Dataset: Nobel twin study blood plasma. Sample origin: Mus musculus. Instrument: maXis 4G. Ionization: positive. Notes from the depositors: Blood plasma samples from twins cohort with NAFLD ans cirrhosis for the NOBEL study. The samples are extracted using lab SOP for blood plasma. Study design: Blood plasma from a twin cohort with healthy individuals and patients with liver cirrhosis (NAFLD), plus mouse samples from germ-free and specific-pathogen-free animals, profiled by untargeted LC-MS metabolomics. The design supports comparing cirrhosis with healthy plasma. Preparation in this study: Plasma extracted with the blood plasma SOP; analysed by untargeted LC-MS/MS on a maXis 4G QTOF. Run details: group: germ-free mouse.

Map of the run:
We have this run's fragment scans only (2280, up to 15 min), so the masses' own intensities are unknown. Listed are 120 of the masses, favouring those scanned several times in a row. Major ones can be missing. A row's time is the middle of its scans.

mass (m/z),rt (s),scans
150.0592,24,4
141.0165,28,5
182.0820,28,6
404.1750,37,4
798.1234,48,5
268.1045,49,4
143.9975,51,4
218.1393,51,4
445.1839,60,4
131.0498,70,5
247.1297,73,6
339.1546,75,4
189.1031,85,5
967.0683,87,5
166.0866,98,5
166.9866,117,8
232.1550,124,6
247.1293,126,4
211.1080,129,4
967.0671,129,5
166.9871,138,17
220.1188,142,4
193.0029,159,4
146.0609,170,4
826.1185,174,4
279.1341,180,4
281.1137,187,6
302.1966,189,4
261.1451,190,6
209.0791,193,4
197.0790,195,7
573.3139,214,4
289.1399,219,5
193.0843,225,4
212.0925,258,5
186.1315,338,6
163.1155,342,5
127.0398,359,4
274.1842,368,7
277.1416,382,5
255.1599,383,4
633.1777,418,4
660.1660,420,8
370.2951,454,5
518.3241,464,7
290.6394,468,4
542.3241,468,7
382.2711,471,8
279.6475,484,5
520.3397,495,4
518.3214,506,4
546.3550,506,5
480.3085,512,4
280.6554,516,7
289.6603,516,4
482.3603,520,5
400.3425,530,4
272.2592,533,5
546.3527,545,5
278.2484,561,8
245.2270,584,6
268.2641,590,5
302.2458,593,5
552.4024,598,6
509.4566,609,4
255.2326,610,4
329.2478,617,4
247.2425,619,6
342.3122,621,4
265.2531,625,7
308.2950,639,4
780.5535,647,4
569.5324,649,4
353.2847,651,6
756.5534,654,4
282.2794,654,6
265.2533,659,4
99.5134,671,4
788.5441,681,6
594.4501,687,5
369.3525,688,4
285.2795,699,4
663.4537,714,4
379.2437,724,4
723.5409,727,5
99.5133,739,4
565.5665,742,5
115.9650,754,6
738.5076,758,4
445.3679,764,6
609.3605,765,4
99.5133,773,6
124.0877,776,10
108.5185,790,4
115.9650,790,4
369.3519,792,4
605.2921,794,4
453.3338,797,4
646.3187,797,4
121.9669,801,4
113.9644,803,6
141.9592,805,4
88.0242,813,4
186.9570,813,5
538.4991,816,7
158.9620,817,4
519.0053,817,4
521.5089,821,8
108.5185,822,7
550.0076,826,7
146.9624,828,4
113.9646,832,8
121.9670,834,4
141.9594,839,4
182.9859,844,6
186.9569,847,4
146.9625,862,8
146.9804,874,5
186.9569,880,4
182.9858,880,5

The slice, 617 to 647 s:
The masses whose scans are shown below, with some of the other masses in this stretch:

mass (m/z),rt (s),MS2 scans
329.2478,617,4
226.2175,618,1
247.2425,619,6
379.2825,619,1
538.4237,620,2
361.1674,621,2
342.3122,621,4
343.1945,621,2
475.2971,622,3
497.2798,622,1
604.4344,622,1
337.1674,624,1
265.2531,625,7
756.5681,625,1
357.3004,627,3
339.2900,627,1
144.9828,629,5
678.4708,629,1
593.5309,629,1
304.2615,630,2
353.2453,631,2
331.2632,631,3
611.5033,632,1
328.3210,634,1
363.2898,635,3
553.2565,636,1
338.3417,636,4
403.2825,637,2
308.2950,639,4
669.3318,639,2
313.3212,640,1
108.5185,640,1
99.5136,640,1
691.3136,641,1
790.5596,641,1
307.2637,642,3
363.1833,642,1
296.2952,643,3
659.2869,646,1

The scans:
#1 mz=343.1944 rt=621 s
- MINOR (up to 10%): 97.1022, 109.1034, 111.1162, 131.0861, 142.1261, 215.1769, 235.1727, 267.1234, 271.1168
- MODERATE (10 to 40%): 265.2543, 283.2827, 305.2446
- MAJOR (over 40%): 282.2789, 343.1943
Low-mass fragments fit 131.0861 C10H11+, 97.1022 C7H13+. No confident formula. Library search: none.

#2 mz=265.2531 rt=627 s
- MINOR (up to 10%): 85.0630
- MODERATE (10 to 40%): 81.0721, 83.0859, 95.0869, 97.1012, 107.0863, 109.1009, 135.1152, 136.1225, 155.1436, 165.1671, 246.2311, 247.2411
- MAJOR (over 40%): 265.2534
The ion is C18H33O+.

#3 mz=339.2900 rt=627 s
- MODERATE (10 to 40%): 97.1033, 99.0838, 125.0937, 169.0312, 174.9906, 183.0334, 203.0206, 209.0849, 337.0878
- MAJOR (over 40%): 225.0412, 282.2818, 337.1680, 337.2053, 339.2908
Best ion formula, uncertain: C21H39O3+. This ion alone may not settle the call. Much of the strong signal is not assigned to this ion.

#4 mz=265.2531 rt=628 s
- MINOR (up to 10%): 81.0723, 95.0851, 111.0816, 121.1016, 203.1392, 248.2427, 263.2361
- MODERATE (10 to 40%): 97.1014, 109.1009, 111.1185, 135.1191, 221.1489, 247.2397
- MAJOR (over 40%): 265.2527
Low-mass fragments fit 121.1016 C9H13+, 111.0816 C7H11O+, 97.1014 C7H13+. No confident formula. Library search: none.

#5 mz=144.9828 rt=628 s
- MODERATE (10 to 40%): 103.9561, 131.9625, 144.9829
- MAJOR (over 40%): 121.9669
Best ion formula, uncertain: C5H2N2NaS+. This spectrum alone may not be enough to confirm it. Much of the strong signal is not assigned to this ion.

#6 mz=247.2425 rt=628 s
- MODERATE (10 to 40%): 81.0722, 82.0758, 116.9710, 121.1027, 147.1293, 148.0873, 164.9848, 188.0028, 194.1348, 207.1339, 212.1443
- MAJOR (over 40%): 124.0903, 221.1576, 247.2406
Best ion formula, uncertain: C18H31+. A better scan would help confirm this. Much of the strong signal is not assigned to this ion.

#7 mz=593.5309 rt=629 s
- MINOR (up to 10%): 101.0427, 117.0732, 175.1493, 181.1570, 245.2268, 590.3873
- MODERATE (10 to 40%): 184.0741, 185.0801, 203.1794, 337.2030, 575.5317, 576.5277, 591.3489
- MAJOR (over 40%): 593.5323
No confident formula. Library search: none.

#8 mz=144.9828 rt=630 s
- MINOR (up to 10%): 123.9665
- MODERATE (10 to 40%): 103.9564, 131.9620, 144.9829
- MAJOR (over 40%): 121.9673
Best ion formula, uncertain: C5H2N2NaS+. This spectrum alone may not be enough to confirm it. Much of the strong signal is not assigned to this ion.

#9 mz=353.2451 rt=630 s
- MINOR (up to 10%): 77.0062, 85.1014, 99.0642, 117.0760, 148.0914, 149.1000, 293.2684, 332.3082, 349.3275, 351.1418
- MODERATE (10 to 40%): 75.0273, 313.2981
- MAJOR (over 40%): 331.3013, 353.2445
Low-mass fragments fit 85.1014 C6H13+. No confident formula. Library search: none.

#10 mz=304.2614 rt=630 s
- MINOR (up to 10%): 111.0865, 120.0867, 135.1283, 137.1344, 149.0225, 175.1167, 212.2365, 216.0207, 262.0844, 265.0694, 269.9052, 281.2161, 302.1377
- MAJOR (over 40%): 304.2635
Best ion formula, uncertain: C18H35NNaO+. This ion alone may not settle the call.

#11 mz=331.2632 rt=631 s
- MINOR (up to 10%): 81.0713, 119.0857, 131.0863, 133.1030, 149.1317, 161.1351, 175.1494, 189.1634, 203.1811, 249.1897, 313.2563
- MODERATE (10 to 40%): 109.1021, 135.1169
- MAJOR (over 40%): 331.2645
Tentatively the lipid FA 22:5 (C22H34O2, [M+H]+).
Peaks: m/z 81.0713 C6H9+; m/z 109.1021 C8H13+; m/z 119.0857 C9H11+; m/z 131.0863 C10H11+; m/z 135.1169 C10H15+; m/z 175.1494 C13H19+; m/z 203.1811 C15H23+; m/z 331.2645 C22H35O2+ (precursor)

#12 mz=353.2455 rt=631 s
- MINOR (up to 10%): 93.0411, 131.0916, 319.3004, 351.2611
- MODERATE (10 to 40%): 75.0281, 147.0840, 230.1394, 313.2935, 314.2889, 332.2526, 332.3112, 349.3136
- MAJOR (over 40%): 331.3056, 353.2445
Appears at about the same time as scan 11, and the two masses fit one molecule, C22H34O2, as [M+H]+ there and [M+Na]+ here. Without that clue: No confident formula. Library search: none.

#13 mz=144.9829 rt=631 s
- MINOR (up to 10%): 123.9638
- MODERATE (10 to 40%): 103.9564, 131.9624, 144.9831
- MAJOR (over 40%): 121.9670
Best ion formula, uncertain: C5H2N2NaS+. This spectrum alone may not be enough to confirm it. Much of the strong signal is not assigned to this ion.

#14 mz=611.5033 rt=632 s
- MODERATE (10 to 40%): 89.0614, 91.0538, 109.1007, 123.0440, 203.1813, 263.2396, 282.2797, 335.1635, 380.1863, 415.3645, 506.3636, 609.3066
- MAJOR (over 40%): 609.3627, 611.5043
Best ion formula, uncertain: C40H67O4+. Much of the strong signal is not assigned to this ion.

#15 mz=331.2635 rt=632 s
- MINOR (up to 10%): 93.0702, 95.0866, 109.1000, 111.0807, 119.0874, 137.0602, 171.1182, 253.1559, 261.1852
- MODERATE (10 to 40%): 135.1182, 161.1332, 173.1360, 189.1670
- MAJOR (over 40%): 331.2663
The ion is C22H35O2+.

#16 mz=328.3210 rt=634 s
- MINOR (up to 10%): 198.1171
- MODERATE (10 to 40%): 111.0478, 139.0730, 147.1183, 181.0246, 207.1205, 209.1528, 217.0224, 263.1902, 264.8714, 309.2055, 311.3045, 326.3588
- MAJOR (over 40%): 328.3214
Best ion formula, uncertain: C20H42NO2+.

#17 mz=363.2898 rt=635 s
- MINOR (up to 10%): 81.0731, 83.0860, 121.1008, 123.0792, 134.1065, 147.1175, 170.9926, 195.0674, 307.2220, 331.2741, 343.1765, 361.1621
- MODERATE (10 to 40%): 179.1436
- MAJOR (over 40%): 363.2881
Low-mass fragments fit 147.1175 C11H15+, 83.0860 C6H11+. No confident formula. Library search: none.

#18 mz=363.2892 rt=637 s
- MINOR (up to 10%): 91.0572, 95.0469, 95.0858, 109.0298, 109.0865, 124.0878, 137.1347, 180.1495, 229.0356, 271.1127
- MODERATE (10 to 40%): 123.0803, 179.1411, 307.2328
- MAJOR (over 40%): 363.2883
Low-mass fragments fit 124.0878 C6H10N3+, 95.0858 C7H11+. No confident formula. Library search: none.

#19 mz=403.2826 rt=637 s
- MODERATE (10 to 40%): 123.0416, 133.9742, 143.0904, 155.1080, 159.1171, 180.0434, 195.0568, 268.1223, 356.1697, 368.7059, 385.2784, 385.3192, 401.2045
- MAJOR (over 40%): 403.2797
Low-mass fragments fit 159.1171 C12H15+, 155.1080 C9H15O2+. No confident formula. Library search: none.

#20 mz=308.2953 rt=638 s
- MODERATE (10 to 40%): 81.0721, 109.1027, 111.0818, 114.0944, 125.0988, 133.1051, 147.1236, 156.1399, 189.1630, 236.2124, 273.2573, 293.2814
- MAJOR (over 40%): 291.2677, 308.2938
No confident formula. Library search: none.

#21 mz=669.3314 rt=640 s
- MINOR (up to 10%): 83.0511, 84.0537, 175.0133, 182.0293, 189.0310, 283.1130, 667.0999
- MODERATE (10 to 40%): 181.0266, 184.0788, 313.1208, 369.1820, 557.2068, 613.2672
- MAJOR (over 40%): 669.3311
No confident formula. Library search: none.

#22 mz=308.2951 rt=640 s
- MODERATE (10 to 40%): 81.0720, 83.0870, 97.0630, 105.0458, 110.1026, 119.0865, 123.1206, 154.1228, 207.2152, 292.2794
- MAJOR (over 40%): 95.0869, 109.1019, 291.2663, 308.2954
Likely the lipid FA 20:2 amide (C20H37NO, [M+H]+).

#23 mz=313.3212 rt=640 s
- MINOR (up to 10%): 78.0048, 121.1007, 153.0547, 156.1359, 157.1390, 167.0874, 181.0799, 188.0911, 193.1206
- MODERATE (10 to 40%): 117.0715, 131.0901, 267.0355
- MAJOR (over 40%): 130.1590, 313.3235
Best ion formula, uncertain: C19H41N2O+.
Peaks: m/z 130.1590 C8H20N+; m/z 313.3235 C19H41N2O+ (precursor)

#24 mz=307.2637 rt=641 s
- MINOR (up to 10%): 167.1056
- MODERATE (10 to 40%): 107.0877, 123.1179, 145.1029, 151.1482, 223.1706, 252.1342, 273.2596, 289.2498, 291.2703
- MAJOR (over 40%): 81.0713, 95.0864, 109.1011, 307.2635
The ion is C20H35O2+. A better scan would help confirm this.
Peaks: m/z 81.0713 C6H9+; m/z 95.0864 C7H11+; m/z 109.1011 C8H13+; m/z 123.1179 C9H15+; m/z 145.1029 C11H13+; m/z 151.1482 C11H19+; m/z 223.1706 C14H23O2+ loss of C6H12; m/z 307.2635 C20H35O2+ (precursor)

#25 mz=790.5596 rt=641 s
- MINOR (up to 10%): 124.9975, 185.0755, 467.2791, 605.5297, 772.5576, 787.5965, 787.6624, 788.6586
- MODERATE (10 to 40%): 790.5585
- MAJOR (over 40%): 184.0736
Best ion formula, uncertain: C42H81NO10P+. This spectrum alone may not be enough to confirm it.
Peaks: m/z 184.0736 C5H15NO4P+; m/z 790.5585 C42H81NO10P+ (precursor)

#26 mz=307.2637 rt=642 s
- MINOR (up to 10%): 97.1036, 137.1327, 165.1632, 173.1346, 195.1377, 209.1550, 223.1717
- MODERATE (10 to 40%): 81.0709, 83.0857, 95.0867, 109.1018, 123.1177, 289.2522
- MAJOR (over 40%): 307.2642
Likely formula C20H34O2 ([M+H]+, ion C20H35O2+).
Peaks: m/z 81.0709 C6H9+; m/z 83.0857 C6H11+; m/z 95.0867 C7H11+; m/z 109.1018 C8H13+; m/z 123.1177 C9H15+; m/z 137.1327 C10H17+; m/z 209.1550 C13H21O2+ loss of C7H14; m/z 307.2642 C20H35O2+ (precursor)

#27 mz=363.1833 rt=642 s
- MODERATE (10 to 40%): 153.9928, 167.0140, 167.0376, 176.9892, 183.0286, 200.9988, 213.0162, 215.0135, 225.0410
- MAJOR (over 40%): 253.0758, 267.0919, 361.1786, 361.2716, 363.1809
No confident formula. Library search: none.

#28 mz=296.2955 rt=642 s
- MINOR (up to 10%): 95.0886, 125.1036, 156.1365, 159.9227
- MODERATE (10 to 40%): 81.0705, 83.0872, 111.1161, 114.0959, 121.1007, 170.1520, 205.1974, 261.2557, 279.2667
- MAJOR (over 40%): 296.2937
Low-mass fragments fit 81.0705 C6H9+. No confident formula. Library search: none.

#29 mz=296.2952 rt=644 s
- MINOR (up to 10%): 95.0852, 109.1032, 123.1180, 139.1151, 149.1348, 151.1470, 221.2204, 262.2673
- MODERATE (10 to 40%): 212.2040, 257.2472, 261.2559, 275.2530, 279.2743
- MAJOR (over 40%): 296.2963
Best ion formula, uncertain: C19H38NO+. A better scan would help confirm this.

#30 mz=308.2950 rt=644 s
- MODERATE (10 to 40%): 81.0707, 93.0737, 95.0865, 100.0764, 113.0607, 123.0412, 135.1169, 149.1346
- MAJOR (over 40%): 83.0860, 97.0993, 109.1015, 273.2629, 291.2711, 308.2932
Neutral losses: NH3 to 291.2711. Formula candidates: C20H38NO+ 0.65. If right, neutral C20H37NO, [M+H]+. Assuming C20H38NO+: assigned ions: 291.2711 C20H35O+, 135.1169 C10H15+, 109.1015 C8H13+, 100.0764 C5H10NO+, 95.0865 C7H11+, 83.0860 C6H11+, 81.0707 C6H9+. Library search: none.

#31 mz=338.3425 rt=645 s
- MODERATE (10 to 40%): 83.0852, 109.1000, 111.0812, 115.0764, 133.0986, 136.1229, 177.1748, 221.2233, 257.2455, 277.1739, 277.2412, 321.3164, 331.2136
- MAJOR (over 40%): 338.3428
Best ion formula, uncertain: C22H44NO+. A better scan would help confirm this.

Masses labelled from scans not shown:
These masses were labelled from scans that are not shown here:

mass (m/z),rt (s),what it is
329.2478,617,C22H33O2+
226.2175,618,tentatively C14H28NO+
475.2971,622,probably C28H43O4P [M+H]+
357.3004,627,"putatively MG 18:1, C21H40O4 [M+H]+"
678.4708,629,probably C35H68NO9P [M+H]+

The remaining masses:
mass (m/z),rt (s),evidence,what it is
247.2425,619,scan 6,tentatively C18H31+ (the spectrum may be mixed)
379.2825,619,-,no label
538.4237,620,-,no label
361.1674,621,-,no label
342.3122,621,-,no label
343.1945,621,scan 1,no label
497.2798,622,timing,probably [M+Na]+ of the molecule that gives 475.2971 (C28H43O4P)
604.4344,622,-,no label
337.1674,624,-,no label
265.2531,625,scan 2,probably C18H33O+
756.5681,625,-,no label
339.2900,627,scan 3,tentatively C21H39O3+ (the spectrum may be mixed)
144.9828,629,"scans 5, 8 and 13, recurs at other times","tentatively C5H2N2NaS+ (the spectrum may be mixed) (perhaps background, or a peak's tail)"
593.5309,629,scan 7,no label
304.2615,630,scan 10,tentatively C18H35NNaO+
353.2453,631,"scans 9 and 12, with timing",probably [M+Na]+ of the molecule that gives 331.2632 (tentatively FA 22:5)
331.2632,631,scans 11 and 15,"tentatively FA 22:5, C22H34O2 [M+H]+"
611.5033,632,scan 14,tentatively C40H67O4+ (the spectrum may be mixed)
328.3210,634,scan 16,tentatively C20H42NO2+
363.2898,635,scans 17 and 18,no label
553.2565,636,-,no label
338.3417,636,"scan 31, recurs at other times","tentatively C22H44NO+ (perhaps background, or a peak's tail)"
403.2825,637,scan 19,no label
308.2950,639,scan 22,"likely FA 20:2 amide, C20H37NO [M+H]+"
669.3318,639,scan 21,no label
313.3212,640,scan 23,tentatively C19H41N2O+
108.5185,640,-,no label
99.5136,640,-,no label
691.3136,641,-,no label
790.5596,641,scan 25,tentatively C42H81NO10P+
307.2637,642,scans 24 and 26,probably C20H34O2 [M+H]+
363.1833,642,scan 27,no label
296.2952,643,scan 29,tentatively C19H38NO+
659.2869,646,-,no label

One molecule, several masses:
- At 622 s, 2 masses probably come from one molecule, C28H43O4P: 475.2971 [M+H]+ and 497.2798 [M+Na]+.
- At 631 s, 2 masses probably come from one molecule, tentatively FA 22:5 (C22H34O2): 331.2632 [M+H]+ and 353.2453 [M+Na]+.